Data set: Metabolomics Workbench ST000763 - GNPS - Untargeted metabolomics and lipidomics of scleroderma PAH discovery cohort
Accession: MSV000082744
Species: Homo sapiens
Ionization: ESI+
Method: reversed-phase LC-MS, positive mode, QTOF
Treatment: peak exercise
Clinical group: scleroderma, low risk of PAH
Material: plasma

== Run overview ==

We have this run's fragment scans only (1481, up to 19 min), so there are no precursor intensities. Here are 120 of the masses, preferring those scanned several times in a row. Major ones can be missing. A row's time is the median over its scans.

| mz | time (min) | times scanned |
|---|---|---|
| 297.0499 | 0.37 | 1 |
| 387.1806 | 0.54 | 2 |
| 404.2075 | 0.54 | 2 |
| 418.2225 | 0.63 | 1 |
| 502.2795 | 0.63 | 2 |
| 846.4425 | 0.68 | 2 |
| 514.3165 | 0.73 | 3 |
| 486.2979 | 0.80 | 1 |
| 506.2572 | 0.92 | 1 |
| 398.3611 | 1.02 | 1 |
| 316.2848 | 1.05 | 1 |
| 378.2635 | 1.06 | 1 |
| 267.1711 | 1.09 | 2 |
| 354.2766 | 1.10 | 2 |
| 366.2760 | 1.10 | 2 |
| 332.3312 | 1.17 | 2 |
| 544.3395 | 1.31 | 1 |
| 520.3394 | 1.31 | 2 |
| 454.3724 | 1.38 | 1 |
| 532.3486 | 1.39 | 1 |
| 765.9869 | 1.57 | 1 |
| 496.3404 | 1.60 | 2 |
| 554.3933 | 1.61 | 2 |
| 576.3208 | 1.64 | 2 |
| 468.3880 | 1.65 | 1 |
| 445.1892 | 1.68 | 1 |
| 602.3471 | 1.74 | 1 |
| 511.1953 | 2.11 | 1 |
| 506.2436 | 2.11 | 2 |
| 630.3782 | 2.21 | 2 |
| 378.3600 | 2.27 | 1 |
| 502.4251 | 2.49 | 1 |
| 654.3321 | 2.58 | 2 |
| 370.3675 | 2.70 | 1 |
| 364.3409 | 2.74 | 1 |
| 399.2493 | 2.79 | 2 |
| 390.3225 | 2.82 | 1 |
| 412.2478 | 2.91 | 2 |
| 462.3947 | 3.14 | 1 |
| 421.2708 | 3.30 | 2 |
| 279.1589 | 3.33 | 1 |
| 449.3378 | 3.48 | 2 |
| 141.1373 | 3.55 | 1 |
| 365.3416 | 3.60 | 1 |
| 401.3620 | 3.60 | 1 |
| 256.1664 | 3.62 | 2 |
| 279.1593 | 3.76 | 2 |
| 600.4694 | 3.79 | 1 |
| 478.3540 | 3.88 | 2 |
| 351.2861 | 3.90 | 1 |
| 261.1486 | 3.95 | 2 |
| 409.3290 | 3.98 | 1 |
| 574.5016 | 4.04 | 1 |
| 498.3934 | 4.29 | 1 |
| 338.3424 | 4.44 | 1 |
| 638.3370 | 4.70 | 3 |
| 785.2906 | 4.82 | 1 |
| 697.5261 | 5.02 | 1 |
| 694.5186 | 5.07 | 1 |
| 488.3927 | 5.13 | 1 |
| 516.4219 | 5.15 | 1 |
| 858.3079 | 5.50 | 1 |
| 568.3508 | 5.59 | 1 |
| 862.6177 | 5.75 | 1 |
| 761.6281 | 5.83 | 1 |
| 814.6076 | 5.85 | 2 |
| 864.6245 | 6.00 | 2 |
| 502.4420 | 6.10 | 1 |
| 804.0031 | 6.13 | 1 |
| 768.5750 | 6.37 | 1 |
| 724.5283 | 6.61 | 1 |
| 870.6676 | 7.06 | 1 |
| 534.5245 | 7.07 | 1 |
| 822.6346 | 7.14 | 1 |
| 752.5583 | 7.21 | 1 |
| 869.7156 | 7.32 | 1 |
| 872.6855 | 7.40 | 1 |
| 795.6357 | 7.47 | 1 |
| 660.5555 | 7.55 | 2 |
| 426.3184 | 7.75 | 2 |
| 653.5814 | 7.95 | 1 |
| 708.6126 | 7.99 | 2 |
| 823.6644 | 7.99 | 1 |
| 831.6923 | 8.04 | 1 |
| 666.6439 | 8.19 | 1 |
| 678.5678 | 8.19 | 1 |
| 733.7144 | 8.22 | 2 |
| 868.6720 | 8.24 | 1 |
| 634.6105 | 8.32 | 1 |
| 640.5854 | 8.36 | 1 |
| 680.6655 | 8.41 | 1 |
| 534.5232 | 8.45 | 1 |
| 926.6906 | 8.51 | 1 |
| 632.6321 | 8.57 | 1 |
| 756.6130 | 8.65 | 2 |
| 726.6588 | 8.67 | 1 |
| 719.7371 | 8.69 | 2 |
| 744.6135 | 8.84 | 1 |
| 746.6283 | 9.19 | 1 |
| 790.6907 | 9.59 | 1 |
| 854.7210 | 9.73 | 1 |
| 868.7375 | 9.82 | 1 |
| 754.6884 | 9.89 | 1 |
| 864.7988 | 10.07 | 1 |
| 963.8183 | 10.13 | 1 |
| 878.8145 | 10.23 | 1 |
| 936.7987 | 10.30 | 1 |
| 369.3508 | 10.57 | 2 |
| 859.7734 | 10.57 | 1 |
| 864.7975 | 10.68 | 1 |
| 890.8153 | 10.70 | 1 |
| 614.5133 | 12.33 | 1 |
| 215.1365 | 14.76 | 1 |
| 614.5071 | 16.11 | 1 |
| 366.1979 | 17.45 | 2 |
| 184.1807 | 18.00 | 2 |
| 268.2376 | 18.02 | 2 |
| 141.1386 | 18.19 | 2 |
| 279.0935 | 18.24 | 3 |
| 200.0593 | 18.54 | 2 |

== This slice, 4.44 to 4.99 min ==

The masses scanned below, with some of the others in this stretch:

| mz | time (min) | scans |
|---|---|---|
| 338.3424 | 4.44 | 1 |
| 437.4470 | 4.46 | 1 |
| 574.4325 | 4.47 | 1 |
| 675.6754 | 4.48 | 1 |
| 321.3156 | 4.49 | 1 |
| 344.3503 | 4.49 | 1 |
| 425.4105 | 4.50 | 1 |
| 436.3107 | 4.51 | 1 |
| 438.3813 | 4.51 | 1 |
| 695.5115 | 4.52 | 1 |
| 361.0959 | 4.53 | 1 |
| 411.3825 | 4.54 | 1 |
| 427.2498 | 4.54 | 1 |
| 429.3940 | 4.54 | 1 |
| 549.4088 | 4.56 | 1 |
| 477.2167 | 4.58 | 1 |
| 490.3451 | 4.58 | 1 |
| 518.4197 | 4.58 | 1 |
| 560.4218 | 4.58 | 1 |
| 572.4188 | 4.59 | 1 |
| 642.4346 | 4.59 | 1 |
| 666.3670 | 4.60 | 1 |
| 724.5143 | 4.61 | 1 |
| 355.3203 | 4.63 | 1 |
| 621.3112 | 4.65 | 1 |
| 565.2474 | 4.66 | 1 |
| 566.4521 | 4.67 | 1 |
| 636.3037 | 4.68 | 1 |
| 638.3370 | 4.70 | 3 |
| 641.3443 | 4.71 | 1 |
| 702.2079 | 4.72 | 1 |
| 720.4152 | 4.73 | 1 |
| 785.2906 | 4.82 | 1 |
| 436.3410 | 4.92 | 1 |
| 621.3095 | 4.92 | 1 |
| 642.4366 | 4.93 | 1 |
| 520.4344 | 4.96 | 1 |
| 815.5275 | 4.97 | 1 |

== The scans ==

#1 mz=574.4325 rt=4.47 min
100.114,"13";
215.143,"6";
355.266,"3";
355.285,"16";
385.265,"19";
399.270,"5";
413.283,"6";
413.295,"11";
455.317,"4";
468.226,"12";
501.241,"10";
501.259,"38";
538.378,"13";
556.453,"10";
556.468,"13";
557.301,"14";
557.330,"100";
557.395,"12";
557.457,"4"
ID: Best ion formula, uncertain: C31H60NO8+. A better scan would help confirm this.

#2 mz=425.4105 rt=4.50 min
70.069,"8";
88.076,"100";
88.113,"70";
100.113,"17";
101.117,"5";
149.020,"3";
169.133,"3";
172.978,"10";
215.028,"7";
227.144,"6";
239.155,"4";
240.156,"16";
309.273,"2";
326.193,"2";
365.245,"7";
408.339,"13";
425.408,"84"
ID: Small ions: 100.113 C6H14N+, 88.113 C5H14N+, 88.076 C4H10NO+. Candidate ion formulas, none certain: C26H53N2O2+, score 0.48.

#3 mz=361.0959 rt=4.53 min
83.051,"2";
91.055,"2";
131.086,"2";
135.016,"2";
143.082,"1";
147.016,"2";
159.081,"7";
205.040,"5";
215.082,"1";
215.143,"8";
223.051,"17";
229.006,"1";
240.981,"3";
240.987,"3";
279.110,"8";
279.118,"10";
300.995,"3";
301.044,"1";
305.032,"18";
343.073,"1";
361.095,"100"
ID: Best ion formula, uncertain: C15H23O6P2+. Possibly formed in the source.

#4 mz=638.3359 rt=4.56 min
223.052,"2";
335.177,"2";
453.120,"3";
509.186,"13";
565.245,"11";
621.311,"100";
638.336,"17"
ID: Best ion formula, uncertain: C33H54NO7P2+. Confidence 0.59.
Possible structures for C33H50O7P2 [M+NH4]+ (probability): CC(C)(C)c1ccc(OP2OCC3(CO2)COP(=O)(Oc2ccc(C(C)(C)C)cc2C(C)(C)C)OC3)c(C(C)(C)C)c1: 0.39 | other: 0.61
Annotated peaks: 638.336 precursor | 621.311 C33H51O7P2+ | 509.186 C25H35O7P2+

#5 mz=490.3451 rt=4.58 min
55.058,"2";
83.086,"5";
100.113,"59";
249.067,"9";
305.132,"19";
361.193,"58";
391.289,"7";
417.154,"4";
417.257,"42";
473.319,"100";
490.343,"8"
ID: Best ion formula, uncertain: C29H49NO3P+. Confidence 0.64.
Annotated peaks: 490.343 precursor | 473.319 C29H46O3P+ | 417.257 C25H38O3P+ | 361.193 C21H30O3P+ | 305.132 C17H22O3P+ | 249.067 C13H14O3P+ | 83.086 C6H11+

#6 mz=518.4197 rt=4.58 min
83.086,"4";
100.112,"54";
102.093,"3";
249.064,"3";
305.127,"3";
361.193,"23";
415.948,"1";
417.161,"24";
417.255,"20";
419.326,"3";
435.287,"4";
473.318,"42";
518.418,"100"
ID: Small ions: 100.112 C6H14N+, 83.086 C6H11+.

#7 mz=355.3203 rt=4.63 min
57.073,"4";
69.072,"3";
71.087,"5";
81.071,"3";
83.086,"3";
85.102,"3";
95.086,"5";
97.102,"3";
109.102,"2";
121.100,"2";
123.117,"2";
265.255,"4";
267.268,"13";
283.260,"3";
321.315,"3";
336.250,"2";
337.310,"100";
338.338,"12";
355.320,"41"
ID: Best ion formula, uncertain: C22H43O3+. Confidence 0.58.
Annotated peaks: 355.320 precursor | 337.310 C22H41O2+ | 267.268 C18H35O+ | 265.255 C18H33O+ | 95.086 C7H11+ | 71.087 C5H11+

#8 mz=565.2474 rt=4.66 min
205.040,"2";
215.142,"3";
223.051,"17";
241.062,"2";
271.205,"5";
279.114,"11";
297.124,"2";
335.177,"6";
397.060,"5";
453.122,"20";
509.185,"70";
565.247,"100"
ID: Best ion formula, uncertain: C29H43O7P2+. Confidence 0.58.
Annotated peaks: 565.247 precursor | 509.185 C25H35O7P2+ | 453.122 C21H27O7P2+ | 397.060 C17H19O7P2+ | 271.205 C19H27O+

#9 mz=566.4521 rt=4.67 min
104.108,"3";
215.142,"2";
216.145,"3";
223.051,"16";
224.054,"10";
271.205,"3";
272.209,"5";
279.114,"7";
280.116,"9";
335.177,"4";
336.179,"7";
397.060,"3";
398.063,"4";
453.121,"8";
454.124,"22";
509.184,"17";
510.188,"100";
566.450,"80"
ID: Best ion formula, uncertain: C30H65NO6P+.

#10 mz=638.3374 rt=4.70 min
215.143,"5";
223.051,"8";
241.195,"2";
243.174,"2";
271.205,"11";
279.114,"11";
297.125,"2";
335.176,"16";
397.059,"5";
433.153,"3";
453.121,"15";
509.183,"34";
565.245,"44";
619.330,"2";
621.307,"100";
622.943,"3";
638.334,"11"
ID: Best ion formula, uncertain: C33H54NO7P2+. Confidence 0.59.
Possible structures for C33H50O7P2 [M+NH4]+ (probability): CC(C)(C)c1ccc(OP2OCC3(CO2)COP(=O)(Oc2ccc(C(C)(C)C)cc2C(C)(C)C)OC3)c(C(C)(C)C)c1: 0.39 | other: 0.61
Annotated peaks: 638.334 precursor | 565.245 C29H43O7P2+ | 509.183 C25H35O7P2+ | 453.121 C21H27O7P2+ | 397.059 C17H19O7P2+ | 271.205 C19H27O+ | 215.143 C15H19O+

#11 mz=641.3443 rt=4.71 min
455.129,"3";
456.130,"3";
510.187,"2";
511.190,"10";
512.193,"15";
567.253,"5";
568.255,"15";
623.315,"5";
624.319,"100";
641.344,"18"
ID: Precursor loses NH3 to 624.319. Candidate ion formulas, none certain: C39H46N4NaO3+, score 0.10.

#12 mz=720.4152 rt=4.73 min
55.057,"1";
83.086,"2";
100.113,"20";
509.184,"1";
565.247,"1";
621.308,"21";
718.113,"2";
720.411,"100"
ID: Small ions: 100.113 C6H14N+, 83.086 C6H11+.

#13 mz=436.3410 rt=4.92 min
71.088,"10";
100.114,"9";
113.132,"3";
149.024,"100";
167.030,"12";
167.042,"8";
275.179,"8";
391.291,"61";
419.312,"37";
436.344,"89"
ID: Composition C26H46NO4+; not identified further. A better scan would help confirm this.

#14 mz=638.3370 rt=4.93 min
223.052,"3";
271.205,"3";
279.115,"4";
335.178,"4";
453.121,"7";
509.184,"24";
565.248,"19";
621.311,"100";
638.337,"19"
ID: Best ion formula, uncertain: C33H54NO7P2+. Confidence 0.59.
Possible structures for C33H50O7P2 [M+NH4]+ (probability): CC(C)(C)c1ccc(OP2OCC3(CO2)COP(=O)(Oc2ccc(C(C)(C)C)cc2C(C)(C)C)OC3)c(C(C)(C)C)c1: 0.39 | other: 0.61
Annotated peaks: 638.337 precursor | 621.311 C33H51O7P2+ | 565.248 C29H43O7P2+ | 509.184 C25H35O7P2+ | 453.121 C21H27O7P2+ | 335.178 C19H28O3P+

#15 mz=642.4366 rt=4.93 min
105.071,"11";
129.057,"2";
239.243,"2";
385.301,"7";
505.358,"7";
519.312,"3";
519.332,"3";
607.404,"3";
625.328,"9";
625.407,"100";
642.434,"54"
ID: Best ion formula, uncertain: C38H60NO7+. Confidence 0.51.
Possible structures for C38H56O7 [M+NH4]+ (probability): CCCCCCCCCCCCCCCC(=O)OCC(O)C1OC(c2ccc(C)cc2)OC2COC(c3ccc(C)cc3)OC21 (in silico): 0.10 | other: 0.90
Annotated peaks: 642.434 precursor | 625.407 C38H57O7+ | 105.071 C8H9+

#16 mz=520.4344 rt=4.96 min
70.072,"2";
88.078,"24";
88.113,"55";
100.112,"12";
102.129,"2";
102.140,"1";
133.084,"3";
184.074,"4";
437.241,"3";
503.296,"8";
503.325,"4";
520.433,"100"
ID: Best ion formula, uncertain: C30H59NNaO4+. This ion alone may not settle the call. Confidence 0.67.
Annotated peaks: 520.433 precursor | 100.112 C6H14N+ | 88.113 C5H14N+

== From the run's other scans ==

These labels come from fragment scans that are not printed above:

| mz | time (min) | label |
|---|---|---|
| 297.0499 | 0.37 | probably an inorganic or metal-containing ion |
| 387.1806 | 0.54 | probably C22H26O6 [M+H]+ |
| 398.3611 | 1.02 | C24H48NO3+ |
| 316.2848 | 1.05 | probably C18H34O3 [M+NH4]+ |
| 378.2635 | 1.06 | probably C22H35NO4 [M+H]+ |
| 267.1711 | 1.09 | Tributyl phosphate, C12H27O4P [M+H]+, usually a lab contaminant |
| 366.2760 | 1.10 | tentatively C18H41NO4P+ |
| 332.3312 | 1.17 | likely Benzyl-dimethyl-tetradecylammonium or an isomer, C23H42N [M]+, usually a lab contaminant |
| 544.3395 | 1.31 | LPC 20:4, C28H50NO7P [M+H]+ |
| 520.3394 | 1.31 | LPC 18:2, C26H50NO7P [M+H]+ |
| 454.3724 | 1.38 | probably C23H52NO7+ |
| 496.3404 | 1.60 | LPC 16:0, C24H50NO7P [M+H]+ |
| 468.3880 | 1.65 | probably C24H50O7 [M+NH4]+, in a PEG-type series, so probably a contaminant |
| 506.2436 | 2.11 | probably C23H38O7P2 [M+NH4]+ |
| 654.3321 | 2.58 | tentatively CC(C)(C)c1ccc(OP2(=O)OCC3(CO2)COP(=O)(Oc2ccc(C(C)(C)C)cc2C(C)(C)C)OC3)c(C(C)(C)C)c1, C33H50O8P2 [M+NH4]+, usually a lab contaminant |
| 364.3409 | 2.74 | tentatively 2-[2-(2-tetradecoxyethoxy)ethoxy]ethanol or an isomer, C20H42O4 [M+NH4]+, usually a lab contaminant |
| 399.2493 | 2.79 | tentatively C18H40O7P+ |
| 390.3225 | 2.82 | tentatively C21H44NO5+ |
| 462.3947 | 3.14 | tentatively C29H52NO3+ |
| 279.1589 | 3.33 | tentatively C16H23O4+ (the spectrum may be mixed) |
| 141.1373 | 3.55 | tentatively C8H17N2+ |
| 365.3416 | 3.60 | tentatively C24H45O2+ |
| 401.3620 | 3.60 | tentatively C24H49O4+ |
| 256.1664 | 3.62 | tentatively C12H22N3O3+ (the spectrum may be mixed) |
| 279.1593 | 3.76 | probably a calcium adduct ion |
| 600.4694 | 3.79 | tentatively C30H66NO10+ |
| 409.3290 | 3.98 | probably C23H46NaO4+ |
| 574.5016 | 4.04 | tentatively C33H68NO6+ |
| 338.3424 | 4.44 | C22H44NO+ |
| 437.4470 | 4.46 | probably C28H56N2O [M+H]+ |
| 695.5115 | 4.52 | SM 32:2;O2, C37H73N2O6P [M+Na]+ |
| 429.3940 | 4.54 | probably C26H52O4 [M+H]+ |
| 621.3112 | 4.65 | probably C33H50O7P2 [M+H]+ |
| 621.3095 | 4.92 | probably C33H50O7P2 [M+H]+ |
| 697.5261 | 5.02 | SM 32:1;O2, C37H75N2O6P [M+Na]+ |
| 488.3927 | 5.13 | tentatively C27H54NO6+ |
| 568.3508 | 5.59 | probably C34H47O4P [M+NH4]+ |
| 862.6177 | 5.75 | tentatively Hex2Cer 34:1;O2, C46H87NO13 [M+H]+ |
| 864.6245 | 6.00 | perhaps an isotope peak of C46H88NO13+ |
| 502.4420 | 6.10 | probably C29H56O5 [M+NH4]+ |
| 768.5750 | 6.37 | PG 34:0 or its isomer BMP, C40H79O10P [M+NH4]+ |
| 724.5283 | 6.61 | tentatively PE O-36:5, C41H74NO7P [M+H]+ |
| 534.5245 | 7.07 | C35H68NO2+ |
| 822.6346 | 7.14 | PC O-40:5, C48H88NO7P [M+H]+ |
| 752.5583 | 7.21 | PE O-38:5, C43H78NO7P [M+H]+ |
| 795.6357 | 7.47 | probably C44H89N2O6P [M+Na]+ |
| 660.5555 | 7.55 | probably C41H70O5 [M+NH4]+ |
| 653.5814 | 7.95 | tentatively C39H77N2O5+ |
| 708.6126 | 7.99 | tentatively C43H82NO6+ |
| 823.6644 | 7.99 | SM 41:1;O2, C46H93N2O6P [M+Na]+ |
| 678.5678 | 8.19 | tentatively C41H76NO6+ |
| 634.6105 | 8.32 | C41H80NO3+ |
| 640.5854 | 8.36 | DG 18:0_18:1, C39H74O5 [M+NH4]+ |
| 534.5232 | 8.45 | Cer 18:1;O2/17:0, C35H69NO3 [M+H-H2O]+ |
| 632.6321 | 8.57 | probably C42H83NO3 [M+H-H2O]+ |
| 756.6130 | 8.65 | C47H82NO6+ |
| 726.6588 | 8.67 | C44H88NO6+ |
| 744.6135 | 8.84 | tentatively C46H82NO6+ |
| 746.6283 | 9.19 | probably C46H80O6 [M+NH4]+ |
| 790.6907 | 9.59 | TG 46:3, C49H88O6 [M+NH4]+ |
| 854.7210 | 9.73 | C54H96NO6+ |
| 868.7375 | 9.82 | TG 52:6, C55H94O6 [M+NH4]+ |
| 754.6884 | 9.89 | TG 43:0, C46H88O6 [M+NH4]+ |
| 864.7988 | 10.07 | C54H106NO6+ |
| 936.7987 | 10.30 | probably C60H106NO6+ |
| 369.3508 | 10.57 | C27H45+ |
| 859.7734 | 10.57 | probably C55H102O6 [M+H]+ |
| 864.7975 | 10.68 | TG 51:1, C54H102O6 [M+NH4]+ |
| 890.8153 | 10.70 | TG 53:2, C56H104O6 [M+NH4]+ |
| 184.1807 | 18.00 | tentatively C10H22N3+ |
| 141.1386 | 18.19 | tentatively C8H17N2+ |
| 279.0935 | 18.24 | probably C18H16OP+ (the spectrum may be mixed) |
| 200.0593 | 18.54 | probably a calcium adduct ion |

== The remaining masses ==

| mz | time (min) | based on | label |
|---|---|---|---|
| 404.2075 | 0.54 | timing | probably [M+NH4]+ of the molecule that gives 387.1806 (C22H26O6) |
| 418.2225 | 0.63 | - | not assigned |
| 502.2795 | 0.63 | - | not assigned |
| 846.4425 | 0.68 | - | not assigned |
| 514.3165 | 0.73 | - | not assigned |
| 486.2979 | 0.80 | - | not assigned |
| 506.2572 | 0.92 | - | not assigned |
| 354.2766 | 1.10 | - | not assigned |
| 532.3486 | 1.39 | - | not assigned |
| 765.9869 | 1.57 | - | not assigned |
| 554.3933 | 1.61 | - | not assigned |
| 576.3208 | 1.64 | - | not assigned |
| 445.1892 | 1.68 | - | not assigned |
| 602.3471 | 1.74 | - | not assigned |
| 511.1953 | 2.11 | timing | probably [M+Na]+ of the molecule that gives 506.2436 (C23H38O7P2) |
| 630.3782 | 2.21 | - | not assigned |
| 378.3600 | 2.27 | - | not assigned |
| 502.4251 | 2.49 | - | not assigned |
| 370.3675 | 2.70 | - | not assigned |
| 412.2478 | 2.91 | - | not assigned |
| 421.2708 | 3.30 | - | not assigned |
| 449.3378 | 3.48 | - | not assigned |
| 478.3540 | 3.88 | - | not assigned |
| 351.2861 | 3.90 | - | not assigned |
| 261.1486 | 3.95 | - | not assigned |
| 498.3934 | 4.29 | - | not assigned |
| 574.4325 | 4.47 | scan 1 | tentatively C31H60NO8+ |
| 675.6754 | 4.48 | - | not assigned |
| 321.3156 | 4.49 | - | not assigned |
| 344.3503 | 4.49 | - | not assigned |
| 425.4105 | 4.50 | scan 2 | not assigned |
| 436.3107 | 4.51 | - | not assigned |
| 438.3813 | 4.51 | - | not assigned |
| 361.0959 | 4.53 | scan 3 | tentatively C15H23O6P2+ |
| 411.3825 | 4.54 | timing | probably [M+H-H2O]+ of the molecule that gives 429.3940 (C26H52O4) |
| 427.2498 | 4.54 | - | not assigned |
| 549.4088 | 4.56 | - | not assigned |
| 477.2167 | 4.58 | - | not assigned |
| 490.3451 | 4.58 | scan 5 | tentatively C29H49NO3P+ |
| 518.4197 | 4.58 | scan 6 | not assigned |
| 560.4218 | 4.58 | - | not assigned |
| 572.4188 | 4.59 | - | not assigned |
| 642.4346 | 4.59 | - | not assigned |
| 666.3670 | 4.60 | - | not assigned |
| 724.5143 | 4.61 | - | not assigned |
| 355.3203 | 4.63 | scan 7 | tentatively C22H43O3+ |
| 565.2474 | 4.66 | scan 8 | tentatively C29H43O7P2+ |
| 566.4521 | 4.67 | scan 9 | tentatively C30H65NO6P+ |
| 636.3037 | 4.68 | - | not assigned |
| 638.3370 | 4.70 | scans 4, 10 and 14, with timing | probably [M+NH4]+ of the molecule that gives 621.3112 (C33H50O7P2) |
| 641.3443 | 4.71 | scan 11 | not assigned |
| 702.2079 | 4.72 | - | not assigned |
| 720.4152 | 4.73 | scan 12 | not assigned |
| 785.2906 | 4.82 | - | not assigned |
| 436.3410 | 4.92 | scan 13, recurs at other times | probably C26H46NO4+ (perhaps background, or a peak's tail) |
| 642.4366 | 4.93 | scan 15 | tentatively C38H60NO7+ |
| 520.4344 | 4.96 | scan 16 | tentatively C30H59NNaO4+ |
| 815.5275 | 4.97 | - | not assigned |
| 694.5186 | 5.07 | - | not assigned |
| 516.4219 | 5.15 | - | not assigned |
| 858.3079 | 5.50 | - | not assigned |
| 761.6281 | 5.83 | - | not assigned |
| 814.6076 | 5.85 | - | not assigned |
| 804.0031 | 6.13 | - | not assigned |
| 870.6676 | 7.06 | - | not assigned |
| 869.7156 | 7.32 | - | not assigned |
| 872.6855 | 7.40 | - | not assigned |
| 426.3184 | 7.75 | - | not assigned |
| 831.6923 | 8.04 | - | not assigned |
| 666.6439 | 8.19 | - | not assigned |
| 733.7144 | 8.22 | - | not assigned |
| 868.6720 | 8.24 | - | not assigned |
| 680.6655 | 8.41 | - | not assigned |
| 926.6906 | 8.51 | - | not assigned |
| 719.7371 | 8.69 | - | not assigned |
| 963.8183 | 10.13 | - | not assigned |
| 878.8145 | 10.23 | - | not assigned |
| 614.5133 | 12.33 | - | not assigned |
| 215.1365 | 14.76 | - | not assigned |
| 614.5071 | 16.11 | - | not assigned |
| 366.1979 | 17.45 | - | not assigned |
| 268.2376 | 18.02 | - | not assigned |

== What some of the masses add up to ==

- At 0.54 min, 2 masses probably come from one molecule, C22H26O6: 387.1806 [M+H]+ and 404.2075 [M+NH4]+.
- At 2.11 min, 2 masses probably come from one molecule, C23H38O7P2: 506.2436 [M+NH4]+ and 511.1953 [M+Na]+.
- At 4.54 min, 2 masses probably come from one molecule, C26H52O4: 429.3940 [M+H]+ and 411.3825 [M+H-H2O]+.
- At 4.65 min, 2 masses probably come from one molecule, C33H50O7P2: 621.3112 [M+H]+ and 638.3370 [M+NH4]+.